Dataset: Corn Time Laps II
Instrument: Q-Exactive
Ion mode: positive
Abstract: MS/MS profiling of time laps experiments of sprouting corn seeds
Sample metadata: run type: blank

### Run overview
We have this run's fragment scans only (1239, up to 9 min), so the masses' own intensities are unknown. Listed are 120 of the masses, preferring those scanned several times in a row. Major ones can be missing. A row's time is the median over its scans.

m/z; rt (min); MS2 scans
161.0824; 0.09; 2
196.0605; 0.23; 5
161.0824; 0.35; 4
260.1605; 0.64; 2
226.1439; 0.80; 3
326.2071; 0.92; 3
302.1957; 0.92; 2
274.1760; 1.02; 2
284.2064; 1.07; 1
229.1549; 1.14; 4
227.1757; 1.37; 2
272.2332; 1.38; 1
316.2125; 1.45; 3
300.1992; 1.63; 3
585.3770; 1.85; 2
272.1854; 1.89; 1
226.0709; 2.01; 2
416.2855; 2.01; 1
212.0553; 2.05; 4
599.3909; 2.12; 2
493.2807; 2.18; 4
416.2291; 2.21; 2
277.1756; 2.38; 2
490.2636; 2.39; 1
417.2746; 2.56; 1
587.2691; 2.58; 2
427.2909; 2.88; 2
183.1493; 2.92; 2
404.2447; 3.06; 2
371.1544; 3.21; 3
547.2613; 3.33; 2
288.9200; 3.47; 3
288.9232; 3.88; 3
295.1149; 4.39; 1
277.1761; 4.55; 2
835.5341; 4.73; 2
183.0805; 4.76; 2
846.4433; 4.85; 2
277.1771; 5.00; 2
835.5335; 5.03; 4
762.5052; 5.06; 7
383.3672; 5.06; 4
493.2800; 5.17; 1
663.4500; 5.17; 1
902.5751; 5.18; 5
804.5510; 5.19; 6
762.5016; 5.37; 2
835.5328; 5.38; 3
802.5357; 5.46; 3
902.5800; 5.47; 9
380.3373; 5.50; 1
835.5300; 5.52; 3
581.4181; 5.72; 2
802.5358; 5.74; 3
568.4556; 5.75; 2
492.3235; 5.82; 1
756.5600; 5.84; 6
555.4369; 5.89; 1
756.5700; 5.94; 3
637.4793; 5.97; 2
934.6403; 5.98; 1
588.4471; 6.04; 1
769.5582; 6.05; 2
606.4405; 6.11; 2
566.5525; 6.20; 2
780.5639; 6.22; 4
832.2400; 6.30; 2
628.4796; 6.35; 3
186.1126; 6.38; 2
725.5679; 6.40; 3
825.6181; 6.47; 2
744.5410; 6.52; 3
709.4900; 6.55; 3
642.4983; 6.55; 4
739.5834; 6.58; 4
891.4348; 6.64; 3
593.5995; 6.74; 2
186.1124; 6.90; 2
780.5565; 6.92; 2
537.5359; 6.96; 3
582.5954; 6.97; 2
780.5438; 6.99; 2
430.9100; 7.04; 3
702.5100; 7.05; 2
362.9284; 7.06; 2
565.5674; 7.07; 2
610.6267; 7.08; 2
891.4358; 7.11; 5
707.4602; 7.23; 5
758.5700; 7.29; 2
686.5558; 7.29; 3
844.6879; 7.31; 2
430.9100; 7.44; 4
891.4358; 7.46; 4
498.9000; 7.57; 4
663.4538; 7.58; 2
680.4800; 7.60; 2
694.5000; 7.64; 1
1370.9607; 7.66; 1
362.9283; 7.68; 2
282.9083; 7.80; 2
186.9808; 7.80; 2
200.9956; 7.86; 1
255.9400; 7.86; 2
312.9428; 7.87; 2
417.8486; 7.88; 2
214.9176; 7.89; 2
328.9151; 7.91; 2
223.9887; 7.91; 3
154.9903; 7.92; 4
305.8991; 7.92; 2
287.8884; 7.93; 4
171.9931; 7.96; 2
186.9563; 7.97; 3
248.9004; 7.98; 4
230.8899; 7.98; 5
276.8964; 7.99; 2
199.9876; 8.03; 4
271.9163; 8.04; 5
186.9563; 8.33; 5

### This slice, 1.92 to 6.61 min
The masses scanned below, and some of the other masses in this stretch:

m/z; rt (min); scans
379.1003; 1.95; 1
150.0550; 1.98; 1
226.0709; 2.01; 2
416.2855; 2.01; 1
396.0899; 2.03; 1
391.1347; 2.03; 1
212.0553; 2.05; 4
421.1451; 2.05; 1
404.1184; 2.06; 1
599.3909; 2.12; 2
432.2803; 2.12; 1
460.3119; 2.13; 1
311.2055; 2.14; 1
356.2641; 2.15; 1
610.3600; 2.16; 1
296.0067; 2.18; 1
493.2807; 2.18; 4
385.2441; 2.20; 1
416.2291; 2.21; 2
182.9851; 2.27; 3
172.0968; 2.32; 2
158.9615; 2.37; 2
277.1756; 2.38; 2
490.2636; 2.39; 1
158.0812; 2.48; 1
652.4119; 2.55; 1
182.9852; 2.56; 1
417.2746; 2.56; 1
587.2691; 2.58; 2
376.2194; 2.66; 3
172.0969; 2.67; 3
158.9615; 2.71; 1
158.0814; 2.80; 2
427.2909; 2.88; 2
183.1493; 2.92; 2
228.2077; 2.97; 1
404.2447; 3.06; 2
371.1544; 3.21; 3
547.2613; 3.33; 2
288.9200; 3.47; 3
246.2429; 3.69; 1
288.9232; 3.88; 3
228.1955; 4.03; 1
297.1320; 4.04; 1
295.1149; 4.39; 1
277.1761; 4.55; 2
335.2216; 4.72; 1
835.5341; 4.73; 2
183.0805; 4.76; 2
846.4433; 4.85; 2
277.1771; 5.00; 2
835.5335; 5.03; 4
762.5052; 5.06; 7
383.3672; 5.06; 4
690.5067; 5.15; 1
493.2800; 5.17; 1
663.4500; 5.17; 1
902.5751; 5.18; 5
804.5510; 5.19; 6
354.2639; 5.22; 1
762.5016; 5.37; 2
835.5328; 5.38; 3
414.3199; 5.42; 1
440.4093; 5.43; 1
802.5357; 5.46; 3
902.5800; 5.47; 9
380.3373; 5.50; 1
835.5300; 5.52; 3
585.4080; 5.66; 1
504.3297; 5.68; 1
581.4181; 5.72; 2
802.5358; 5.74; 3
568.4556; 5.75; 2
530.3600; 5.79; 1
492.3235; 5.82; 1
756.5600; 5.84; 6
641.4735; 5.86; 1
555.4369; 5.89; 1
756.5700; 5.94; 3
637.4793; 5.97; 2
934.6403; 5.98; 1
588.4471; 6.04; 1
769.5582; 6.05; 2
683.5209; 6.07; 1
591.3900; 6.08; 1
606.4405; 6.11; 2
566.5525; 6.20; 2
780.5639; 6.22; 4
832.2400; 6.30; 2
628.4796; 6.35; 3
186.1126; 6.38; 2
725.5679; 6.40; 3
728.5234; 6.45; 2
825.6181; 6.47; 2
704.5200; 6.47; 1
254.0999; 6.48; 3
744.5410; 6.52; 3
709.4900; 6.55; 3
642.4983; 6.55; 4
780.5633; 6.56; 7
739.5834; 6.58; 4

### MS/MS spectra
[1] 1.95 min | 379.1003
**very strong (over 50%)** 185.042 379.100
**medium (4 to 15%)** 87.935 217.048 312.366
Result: Ion C16H20NaO9+, likely [M+Na]+ of C16H20O9; structure open. Estimated probability 0.86.
Peaks:
379.100 precursor
217.048 C10H10NaO4+
185.042 C6H10NaO5+

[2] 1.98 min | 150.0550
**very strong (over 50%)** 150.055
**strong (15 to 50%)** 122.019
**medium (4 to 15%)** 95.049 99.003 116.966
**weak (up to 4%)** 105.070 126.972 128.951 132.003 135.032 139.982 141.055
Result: Best ion formula, uncertain: C8H8NO2+.

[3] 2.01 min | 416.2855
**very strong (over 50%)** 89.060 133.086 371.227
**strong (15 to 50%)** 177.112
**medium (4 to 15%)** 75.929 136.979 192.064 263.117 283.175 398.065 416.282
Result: Ion C18H42NO9+, likely [M+NH4]+ of C18H38O9; structure open. Estimated probability 0.82. Class: Organooxygen compounds.
Possible structures for C18H38O9 [M+NH4]+ (probability):
3,6,9,12,15,18,21,24-octaoxahexacosan-1-ol, CCOCCOCCOCCOCCOCCOCCOCCOCCO: 0.41
not listed: 0.59
Peaks:
416.282 precursor
371.227 C16H35O9+
283.175 C12H27O7+
177.112 C8H17O4+
133.086 C6H13O3+
89.060 C4H9O2+

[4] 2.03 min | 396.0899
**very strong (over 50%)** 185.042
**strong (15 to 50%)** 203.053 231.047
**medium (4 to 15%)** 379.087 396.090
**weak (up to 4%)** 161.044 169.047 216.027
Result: Likely DIMBOA + O-Hex, COc1ccc2c(c1)OC(OC1OC(CO)C(O)C(O)C1O)C(=O)N2O or a close isomer (C15H19NO10, [M+Na]+). Estimated probability 0.86.
Peaks:
396.090 precursor
231.047 C7H12NaO7+
203.053 C6H12NaO6+
185.042 C6H10NaO5+

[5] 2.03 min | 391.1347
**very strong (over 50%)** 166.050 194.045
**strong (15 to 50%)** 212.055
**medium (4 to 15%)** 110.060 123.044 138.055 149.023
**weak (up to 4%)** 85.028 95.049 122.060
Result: Comes out with scan 4, and together they fit one molecule, C15H19NO10, as [M+Na]+ there and [M+NH4]+ here. Likely DIMBOA + O-Hex, COc1ccc2c(c1)OC(OC1OC(CO)C(O)C(O)C1O)C(=O)N2O or a close isomer (C15H19NO10, [M+NH4]+). Estimated probability 0.90.
Peaks:
212.055 C9H10NO5+
194.045 C9H8NO4+
166.050 C8H8NO3+
149.023 C8H5O3+
138.055 C7H8NO2+
123.044 C7H7O2+
110.060 C6H8NO+

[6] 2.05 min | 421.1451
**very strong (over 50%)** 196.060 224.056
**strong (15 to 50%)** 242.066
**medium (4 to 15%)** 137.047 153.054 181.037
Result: Likely COc1ccc2c(c1OC)OC(OC1OC(CO)C(O)C(O)C1O)C(=O)N2O or a close isomer (C16H21NO11, [M+NH4]+). Estimated probability 0.72. Class: Organooxygen compounds.
Peaks:
242.066 C10H12NO6+
224.056 C10H10NO5+
196.060 C9H10NO4+
181.037 C8H7NO4+•
153.054 C8H9O3+

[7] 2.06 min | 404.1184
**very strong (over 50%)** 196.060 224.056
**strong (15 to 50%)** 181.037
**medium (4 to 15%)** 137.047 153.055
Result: Appears at about the same time as scan 6, and the two masses fit one molecule, C16H21NO11, as [M+NH4]+ there and [M+H]+ here. [M+H]+ of C16H21NO11; a weak lead is COc1ccc2c(c1OC)OC(OC1OC(CO)C(O)C(O)C1O)C(=O)N2O or something close to it. Estimated probability 0.58. Class: Organooxygen compounds.
Peaks:
224.056 C10H10NO5+
196.060 C9H10NO4+
181.037 C8H7NO4+•
153.055 C8H9O3+
137.047 C7H7NO2+•

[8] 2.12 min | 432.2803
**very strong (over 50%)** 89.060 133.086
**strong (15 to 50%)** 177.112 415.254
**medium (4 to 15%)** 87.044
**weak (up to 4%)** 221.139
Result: [M+NH4]+ of C18H38O10, probably Nonaethylene glycol, OCCOCCOCCOCCOCCOCCOCCOCCOCCO. Estimated probability 0.88. Class: Organooxygen compounds.
Possible structures for C18H38O10 [M+NH4]+ (probability):
Nonaethylene glycol, OCCOCCOCCOCCOCCOCCOCCOCCOCCO: 0.88
not listed: 0.12
Peaks:
415.254 C18H39O10+
177.112 C8H17O4+ from *CCOCCOCCOCCO
133.086 C6H13O3+ from *CCOCCOCCO
89.060 C4H9O2+ from *CCOCCO
87.044 C4H7O2+

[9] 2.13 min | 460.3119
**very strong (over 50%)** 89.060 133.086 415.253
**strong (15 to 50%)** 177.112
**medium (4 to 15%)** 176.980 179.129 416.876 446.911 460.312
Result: [M+NH4]+ of C20H42O10; best candidate, uncertain: PEG-10EO, CCOCCOCCOCCOCCOCCOCCOCCOCCOCCO. Estimated probability 0.53. Class: Organooxygen compounds.
Possible structures for C20H42O10 [M+NH4]+ (probability):
PEG-10EO, CCOCCOCCOCCOCCOCCOCCOCCOCCOCCO: 0.53
not listed: 0.47
Peaks:
460.312 precursor
415.253 C18H39O10+
177.112 C8H17O4+
133.086 C6H13O3+
89.060 C4H9O2+

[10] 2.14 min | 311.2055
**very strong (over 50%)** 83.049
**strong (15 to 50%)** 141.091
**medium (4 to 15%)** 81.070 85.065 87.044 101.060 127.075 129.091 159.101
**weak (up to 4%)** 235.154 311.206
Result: Tentative formulas, best first: C14H31O7+, score 0.54. The first would be C14H30O7 as [M+H]+. Under C14H31O7+: fragments: 159.101 C8H15O3+, 141.091 C8H13O2+, 129.091 C7H13O2+, 127.075 C7H11O2+, 101.060 C5H9O2+, 87.044 C4H7O2+, 85.065 C5H9O+, 83.049 C5H7O+, 81.070 C6H9+.

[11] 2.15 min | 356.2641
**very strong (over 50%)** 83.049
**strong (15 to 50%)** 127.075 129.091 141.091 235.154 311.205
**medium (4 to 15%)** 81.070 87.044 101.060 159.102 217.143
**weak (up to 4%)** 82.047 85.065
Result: Ion C16H38NO7+, likely [M+NH4]+ of C16H34O7; structure open. Estimated probability 0.79.
Peaks:
311.205 C14H31O7+
159.102 C8H15O3+
141.091 C8H13O2+
129.091 C7H13O2+
127.075 C7H11O2+
101.060 C5H9O2+
87.044 C4H7O2+
83.049 C5H7O+
81.070 C6H9+

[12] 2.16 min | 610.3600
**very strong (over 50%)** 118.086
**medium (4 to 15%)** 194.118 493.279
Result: Tentative formulas, best first: C30H53NNaO10+, score 0.08. Low-mass fragments fit 118.086 C5H12NO2+.

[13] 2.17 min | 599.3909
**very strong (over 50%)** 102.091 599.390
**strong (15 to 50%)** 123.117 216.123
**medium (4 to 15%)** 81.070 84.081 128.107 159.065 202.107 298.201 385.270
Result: Low-mass fragments fit 123.117 C9H15+, 84.081 C5H10N+, 81.070 C6H9+.

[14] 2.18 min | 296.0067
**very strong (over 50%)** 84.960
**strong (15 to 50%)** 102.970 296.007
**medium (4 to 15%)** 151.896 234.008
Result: Reads as inorganic or metal-containing ion. This scan alone may not settle the call. Estimated probability 0.78.

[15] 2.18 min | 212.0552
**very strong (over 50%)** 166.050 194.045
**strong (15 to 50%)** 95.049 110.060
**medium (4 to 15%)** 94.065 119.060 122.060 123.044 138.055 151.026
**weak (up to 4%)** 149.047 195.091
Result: [M+H]+ of C9H9NO5, probably DIMBOA, COc1ccc2c(c1)OC(O)C(=O)N2O. Estimated probability 0.80. Class: Benzoxazines.
Possible structures for C9H9NO5 [M+H]+ (probability):
DIMBOA, COc1ccc2c(c1)OC(O)C(=O)N2O: 0.80
not listed: 0.20
Peaks:
194.045 C9H8NO4+
166.050 C8H8NO3+
138.055 C7H8NO2+
123.044 C7H7O2+
122.060 C7H8NO+
110.060 C6H8NO+
95.049 C6H7O+
94.065 C6H8N+

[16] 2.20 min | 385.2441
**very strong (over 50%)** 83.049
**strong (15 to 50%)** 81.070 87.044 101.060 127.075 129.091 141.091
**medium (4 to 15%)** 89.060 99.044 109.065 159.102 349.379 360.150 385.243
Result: Ion C17H37O9+, likely [M+H]+ of C17H36O9; structure open. Estimated probability 0.82.
Peaks:
385.243 precursor
159.102 C8H15O3+
141.091 C8H13O2+
129.091 C7H13O2+
127.075 C7H11O2+
109.065 C7H9O+
101.060 C5H9O2+
99.044 C5H7O2+
89.060 C4H9O2+
87.044 C4H7O2+
83.049 C5H7O+
81.070 C6H9+

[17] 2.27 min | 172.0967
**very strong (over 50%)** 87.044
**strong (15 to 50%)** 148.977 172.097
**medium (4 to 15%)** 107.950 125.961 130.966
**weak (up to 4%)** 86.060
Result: The ion is C8H14NO3+. This scan alone may not settle the call. Estimated probability 0.97.
Peaks:
172.097 precursor
87.044 C4H7O2+

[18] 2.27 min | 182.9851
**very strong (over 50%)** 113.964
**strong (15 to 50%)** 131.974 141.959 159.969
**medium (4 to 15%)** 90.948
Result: Reads as inorganic or metal-containing ion. Estimated probability 0.80.

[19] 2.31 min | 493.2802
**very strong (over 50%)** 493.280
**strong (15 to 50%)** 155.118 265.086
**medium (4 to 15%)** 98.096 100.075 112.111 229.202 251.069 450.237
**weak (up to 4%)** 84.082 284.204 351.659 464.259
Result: [M+H]+ of C28H36N4O4; a weak lead is O=C1C2c3cc(ccc3OC2c2ccc(O)cc2)C2CC(O)=NCCCN1CCCCNCCCN2 or something close to it. Estimated probability 0.51.
Possible structures for C28H36N4O4 [M+H]+ (probability):
O=C1C2c3cc(ccc3OC2c2ccc(O)cc2)C2CC(O)=NCCCN1CCCCNCCCN2: 0.35
O=C1CC2NCCCNCCCCN(CCCN1)C(=O)C=Cc1ccc(O)c(c1)Oc1ccc2cc1: 0.12
O=C1CC2NCCCNCCCCN(CCCN1)C(=O)C1c3c(cccc32)OC1c1ccc(O)cc1: 0.11
O=C1CC2NCCCCNCCCN(CCCN1)C(=O)C1c3cc2ccc3OC1c1ccc(O)cc1: 0.06
not listed: 0.36
Peaks:
493.280 precursor
450.237 C26H32N3O4+
265.086 C17H13O3+
251.069 C16H11O3+
229.202 C11H25N4O+
155.118 C8H15N2O+
112.111 C7H14N+
100.075 C5H10NO+
98.096 C6H12N+
84.082 C5H10N+

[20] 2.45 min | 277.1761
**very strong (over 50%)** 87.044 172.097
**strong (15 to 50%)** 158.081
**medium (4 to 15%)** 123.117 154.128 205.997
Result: Best ion formula, uncertain: C12H25N2O5+. Estimated probability 0.90.
Peaks:
172.097 C8H14NO3+
158.081 C7H12NO3+
123.117 C9H15+
87.044 C4H7O2+

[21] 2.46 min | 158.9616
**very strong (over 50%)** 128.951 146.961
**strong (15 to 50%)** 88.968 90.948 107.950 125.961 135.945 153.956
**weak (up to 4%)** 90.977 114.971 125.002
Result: Reads as salt cluster ion. Estimated probability 0.80.

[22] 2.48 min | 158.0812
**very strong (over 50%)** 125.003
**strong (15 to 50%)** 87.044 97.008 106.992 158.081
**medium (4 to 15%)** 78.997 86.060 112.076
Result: Best ion formula, uncertain: C7H12NO3+. Some main peaks are unassigned, so the spectrum may be mixed.

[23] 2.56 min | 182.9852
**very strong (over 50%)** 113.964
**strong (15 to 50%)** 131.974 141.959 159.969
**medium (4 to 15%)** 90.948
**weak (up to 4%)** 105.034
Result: Reads as inorganic or metal-containing ion. Estimated probability 0.80.

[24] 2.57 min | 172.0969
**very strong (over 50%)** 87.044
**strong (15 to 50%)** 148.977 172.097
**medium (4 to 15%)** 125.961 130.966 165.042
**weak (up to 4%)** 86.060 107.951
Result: Best ion formula, uncertain: C8H14NO3+. Possibly formed in the source. Estimated probability 0.79.
Peaks:
172.097 precursor
87.044 C4H7O2+

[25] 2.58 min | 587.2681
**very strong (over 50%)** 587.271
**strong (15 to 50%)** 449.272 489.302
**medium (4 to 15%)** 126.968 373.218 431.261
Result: Tentative formulas, best first: C27H48NaO8S2+, score 0.41.

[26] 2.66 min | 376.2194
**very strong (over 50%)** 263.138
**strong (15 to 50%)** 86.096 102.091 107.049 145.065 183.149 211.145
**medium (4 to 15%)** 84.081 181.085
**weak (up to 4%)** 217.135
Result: Low-mass fragments fit 86.096 C5H12N+, 84.081 C5H10N+. Possible markers: 86.096 (leucine or isoleucine immonium).

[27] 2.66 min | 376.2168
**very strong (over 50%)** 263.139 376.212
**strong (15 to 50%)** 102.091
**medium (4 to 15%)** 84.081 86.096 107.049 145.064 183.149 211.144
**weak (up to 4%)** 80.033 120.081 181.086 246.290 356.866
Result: Low-mass fragments fit 120.081 C8H10N+, 86.096 C5H12N+, 84.081 C5H10N+. Possible markers: 86.096 (leucine or isoleucine immonium), 84.081 (lysine or pipecolate immonium).

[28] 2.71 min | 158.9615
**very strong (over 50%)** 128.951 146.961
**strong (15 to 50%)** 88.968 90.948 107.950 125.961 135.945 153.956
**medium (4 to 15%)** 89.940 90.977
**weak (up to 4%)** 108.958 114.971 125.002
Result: Reads as salt cluster ion. Estimated probability 0.80.

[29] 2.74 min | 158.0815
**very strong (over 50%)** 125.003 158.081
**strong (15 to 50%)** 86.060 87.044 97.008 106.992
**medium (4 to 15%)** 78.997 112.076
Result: Best ion formula, uncertain: C7H12NO3+. Some main peaks are unassigned, so the spectrum may be mixed.

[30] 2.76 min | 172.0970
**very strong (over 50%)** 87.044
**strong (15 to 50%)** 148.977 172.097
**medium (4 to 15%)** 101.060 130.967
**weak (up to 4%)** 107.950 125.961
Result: Best ion formula, uncertain: C8H14NO3+. Possibly formed in the source. Estimated probability 0.77.
Peaks:
172.097 precursor
101.060 C5H9O2+
87.044 C4H7O2+

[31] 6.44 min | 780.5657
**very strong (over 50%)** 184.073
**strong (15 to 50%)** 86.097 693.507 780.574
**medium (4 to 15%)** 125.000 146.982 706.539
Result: Probably SM 38:7;O3, C43H75N2O7P, as [M+NH4]+. Estimated probability 0.76.
Peaks:
780.574 precursor
184.073 C5H15NO4P+
125.000 C2H6O4P+
86.097 C5H12N+

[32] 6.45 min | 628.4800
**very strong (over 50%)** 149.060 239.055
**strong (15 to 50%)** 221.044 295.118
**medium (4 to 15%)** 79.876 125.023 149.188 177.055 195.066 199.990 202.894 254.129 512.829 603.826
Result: Best ion formula, uncertain: C35H66NO8+. Estimated probability 0.64.
Peaks:
295.118 C15H19O6+
239.055 C11H11O6+
221.044 C11H9O5+
195.066 C10H11O4+
177.055 C10H9O3+
149.060 C9H9O2+
125.023 C6H5O3+

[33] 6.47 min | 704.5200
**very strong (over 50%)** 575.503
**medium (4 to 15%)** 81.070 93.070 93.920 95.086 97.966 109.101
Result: [M+NH4]+ of C38H71O8P; a weak lead is CCCCCC=CCC=CCCCCCCCC(=O)OC(COC(=O)CCCCCCCCCCCCCCC)COP(=O)(O)OC or something close to it. Estimated probability 0.53. Class: Glycerophospholipids.
Peaks:
575.503 C37H67O4+
109.101 C8H13+
95.086 C7H11+
93.070 C7H9+
81.070 C6H9+

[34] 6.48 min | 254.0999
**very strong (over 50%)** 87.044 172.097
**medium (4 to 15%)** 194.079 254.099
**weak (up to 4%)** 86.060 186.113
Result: [M+Na]+ of C10H17NO5; best candidate, uncertain: 2-[acetyl(2-acetyloxyethyl)amino]ethyl acetate, CC(=O)OCCN(CCOC(C)=O)C(C)=O. Estimated probability 0.65. Class: Carboxylic acids and derivatives.
Possible structures for C10H17NO5 [M+Na]+ (probability):
2-[acetyl(2-acetyloxyethyl)amino]ethyl acetate, CC(=O)OCCN(CCOC(C)=O)C(C)=O: 0.65
not listed: 0.35
Peaks:
254.099 precursor
194.079 C8H13NNaO3+
172.097 C8H14NO3+
87.044 C4H7O2+

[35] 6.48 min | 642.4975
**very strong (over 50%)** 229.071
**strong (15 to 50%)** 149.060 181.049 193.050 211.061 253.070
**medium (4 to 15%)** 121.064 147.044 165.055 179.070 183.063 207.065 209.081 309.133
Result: Best ion formula, uncertain: C36H68NO8+. Estimated probability 0.67.
Possible structures for C36H64O8 [M+NH4]+ (probability):
CC(C)CCCCCCCCCCOC(=O)C1CC(C(=O)O)C(C(=O)O)CC1C(=O)OCCCCCCCCCCC(C)C: 0.11
not listed: 0.89
Peaks:
309.133 C16H21O6+
253.070 C12H13O6+
229.071 C10H13O6+
211.061 C10H11O5+
209.081 C11H13O4+
207.065 C11H11O4+
193.050 C10H9O4+
181.049 C9H9O4+
179.070 C10H11O3+
165.055 C9H9O3+
149.060 C9H9O2+
147.044 C9H7O2+
121.064 C8H9O+

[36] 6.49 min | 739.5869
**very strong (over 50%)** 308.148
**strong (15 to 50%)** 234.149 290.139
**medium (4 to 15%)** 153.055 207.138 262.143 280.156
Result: Tentative formulas, best first: C42H79N2O8+, score 0.08.

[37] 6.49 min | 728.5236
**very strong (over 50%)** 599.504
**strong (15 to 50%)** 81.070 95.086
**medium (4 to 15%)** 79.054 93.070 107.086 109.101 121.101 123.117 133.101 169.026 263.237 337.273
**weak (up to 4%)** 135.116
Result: Likely CCCCCC=CCC=CCCCCCCCC(=O)OCC(COP(=O)(O)OC)OC(=O)CCCCCCCC=CCC=CCCCCC or a close isomer (C40H71O8P, [M+NH4]+). Estimated probability 0.74. Class: Glycerophospholipids.
Peaks:
599.504 C39H67O4+
337.273 C21H37O3+
263.237 C18H31O+
169.026 C4H10O5P+
133.101 C10H13+
123.117 C9H15+
121.101 C9H13+
109.101 C8H13+
107.086 C8H11+
95.086 C7H11+
93.070 C7H9+
81.070 C6H9+
79.054 C6H7+

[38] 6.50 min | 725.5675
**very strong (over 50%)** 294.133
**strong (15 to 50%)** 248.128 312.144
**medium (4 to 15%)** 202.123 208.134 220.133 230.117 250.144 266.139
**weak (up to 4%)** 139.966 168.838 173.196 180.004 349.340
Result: Tentative formulas, best first: C41H77N2O8+, score 0.50.

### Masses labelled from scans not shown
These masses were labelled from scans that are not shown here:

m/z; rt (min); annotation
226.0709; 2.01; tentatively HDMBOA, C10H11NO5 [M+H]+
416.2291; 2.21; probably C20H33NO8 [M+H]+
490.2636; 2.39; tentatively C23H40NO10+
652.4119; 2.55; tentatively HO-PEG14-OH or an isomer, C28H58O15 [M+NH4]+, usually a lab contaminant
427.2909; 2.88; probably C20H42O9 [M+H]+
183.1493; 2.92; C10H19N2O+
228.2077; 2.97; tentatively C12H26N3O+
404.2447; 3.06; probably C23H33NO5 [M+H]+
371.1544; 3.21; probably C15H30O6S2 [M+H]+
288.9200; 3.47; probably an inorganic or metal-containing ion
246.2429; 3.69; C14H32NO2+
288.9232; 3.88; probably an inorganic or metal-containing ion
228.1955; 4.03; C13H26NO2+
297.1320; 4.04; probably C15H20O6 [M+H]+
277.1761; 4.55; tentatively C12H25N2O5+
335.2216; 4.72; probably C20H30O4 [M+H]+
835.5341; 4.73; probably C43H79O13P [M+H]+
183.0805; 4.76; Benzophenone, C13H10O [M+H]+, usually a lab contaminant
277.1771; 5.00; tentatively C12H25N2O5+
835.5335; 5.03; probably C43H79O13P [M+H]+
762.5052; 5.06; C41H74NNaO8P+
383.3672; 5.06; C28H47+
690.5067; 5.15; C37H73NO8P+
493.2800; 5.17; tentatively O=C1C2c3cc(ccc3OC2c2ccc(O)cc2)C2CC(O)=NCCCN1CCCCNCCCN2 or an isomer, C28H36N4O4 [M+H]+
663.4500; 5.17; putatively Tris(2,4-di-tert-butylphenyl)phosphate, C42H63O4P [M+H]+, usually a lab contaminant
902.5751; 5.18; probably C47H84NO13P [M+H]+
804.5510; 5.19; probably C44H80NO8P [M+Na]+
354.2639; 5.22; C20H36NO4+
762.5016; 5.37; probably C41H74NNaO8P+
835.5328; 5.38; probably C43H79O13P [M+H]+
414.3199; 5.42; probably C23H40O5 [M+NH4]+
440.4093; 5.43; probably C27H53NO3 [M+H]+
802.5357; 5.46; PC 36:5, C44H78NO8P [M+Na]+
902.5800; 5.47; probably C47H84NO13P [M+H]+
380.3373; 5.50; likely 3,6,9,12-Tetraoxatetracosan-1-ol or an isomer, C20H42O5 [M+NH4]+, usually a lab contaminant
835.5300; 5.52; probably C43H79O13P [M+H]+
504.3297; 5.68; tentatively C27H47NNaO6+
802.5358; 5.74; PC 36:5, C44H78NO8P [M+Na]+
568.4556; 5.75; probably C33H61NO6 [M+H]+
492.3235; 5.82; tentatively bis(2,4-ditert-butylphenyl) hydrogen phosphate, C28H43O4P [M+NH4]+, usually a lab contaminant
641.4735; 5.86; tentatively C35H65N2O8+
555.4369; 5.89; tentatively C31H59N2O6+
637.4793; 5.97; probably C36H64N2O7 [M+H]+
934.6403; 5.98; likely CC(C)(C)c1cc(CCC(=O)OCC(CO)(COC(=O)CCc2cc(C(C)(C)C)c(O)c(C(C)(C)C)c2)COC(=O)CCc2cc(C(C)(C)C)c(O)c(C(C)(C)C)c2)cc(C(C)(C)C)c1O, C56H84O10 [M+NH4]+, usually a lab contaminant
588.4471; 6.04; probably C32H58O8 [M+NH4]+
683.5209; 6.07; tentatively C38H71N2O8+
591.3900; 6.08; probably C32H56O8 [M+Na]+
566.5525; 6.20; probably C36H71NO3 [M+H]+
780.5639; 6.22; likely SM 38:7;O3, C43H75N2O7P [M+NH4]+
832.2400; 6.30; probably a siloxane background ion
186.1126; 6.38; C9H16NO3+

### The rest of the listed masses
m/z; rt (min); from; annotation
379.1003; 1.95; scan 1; probably C16H20O9 [M+Na]+
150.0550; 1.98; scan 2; tentatively C8H8NO2+
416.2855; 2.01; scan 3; probably C18H38O9 [M+NH4]+
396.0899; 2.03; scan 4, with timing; probably [M+Na]+ of the molecule that gives 391.1347 (likely DIMBOA + O-Hex or an isomer)
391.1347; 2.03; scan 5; likely DIMBOA + O-Hex or an isomer, C15H19NO10 [M+NH4]+
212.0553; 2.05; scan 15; likely DIMBOA, C9H9NO5 [M+H]+
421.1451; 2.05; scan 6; likely COc1ccc2c(c1OC)OC(OC1OC(CO)C(O)C(O)C1O)C(=O)N2O or an isomer, C16H21NO11 [M+NH4]+
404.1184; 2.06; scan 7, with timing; probably [M+H]+ of the molecule that gives 421.1451 (C16H21NO11)
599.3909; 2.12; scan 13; unassigned
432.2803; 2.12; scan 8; likely Nonaethylene glycol, C18H38O10 [M+NH4]+, usually a lab contaminant
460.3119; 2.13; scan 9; tentatively PEG-10EO, C20H42O10 [M+NH4]+, usually a lab contaminant
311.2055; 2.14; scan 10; unassigned
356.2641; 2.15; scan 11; probably C16H34O7 [M+NH4]+
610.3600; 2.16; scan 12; unassigned
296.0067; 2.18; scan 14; probably an inorganic or metal-containing ion
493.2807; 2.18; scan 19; tentatively O=C1C2c3cc(ccc3OC2c2ccc(O)cc2)C2CC(O)=NCCCN1CCCCNCCCN2 or an isomer, C28H36N4O4 [M+H]+
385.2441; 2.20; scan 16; probably C17H36O9 [M+H]+
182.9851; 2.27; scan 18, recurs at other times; probably an inorganic or metal-containing ion (perhaps background, or a peak's tail)
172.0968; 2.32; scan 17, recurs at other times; probably C8H14NO3+ (perhaps background, or a peak's tail)
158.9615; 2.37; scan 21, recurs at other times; probably a salt cluster ion (perhaps background, or a peak's tail)
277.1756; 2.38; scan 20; tentatively C12H25N2O5+
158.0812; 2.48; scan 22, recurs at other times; tentatively C7H12NO3+ (the spectrum may be mixed) (perhaps background, or a peak's tail)
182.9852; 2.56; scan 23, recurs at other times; probably an inorganic or metal-containing ion (perhaps background, or a peak's tail)
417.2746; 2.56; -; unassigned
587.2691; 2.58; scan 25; unassigned
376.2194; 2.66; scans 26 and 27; unassigned
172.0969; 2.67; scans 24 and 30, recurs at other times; tentatively C8H14NO3+ (perhaps background, or a peak's tail)
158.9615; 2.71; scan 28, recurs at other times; probably a salt cluster ion (perhaps background, or a peak's tail)
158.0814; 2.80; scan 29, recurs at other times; tentatively C7H12NO3+ (the spectrum may be mixed) (perhaps background, or a peak's tail)
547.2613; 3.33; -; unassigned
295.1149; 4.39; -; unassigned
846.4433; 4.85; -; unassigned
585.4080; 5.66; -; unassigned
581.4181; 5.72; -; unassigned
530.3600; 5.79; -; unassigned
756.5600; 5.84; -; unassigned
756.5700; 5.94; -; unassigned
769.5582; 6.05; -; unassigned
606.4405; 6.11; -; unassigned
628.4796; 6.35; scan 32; tentatively C35H66NO8+
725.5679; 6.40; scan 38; unassigned
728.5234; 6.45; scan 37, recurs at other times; likely CCCCCC=CCC=CCCCCCCCC(=O)OCC(COP(=O)(O)OC)OC(=O)CCCCCCCC=CCC=CCCCCC or an isomer, C40H71O8P [M+NH4]+ (perhaps background, or a peak's tail)
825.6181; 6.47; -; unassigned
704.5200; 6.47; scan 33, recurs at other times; tentatively CCCCCC=CCC=CCCCCCCCC(=O)OC(COC(=O)CCCCCCCCCCCCCCC)COP(=O)(O)OC or an isomer, C38H71O8P [M+NH4]+ (perhaps background, or a peak's tail)
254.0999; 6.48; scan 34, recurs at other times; tentatively 2-[acetyl(2-acetyloxyethyl)amino]ethyl acetate, C10H17NO5 [M+Na]+, usually a lab contaminant (perhaps background, or a peak's tail)
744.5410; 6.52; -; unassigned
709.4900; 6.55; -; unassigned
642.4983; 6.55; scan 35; tentatively C36H68NO8+
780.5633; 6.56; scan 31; likely SM 38:7;O3, C43H75N2O7P [M+NH4]+
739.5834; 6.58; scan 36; unassigned

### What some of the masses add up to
- At 2.03 min, 2 masses probably come from one molecule, likely DIMBOA + O-Hex or an isomer (C15H19NO10): 391.1347 [M+NH4]+ and 396.0899 [M+Na]+.
- At 2.05 min, 2 masses probably come from one molecule, likely COc1ccc2c(c1OC)OC(OC1OC(CO)C(O)C(O)C1O)C(=O)N2O or an isomer (C16H21NO11): 421.1451 [M+NH4]+ and 404.1184 [M+H]+.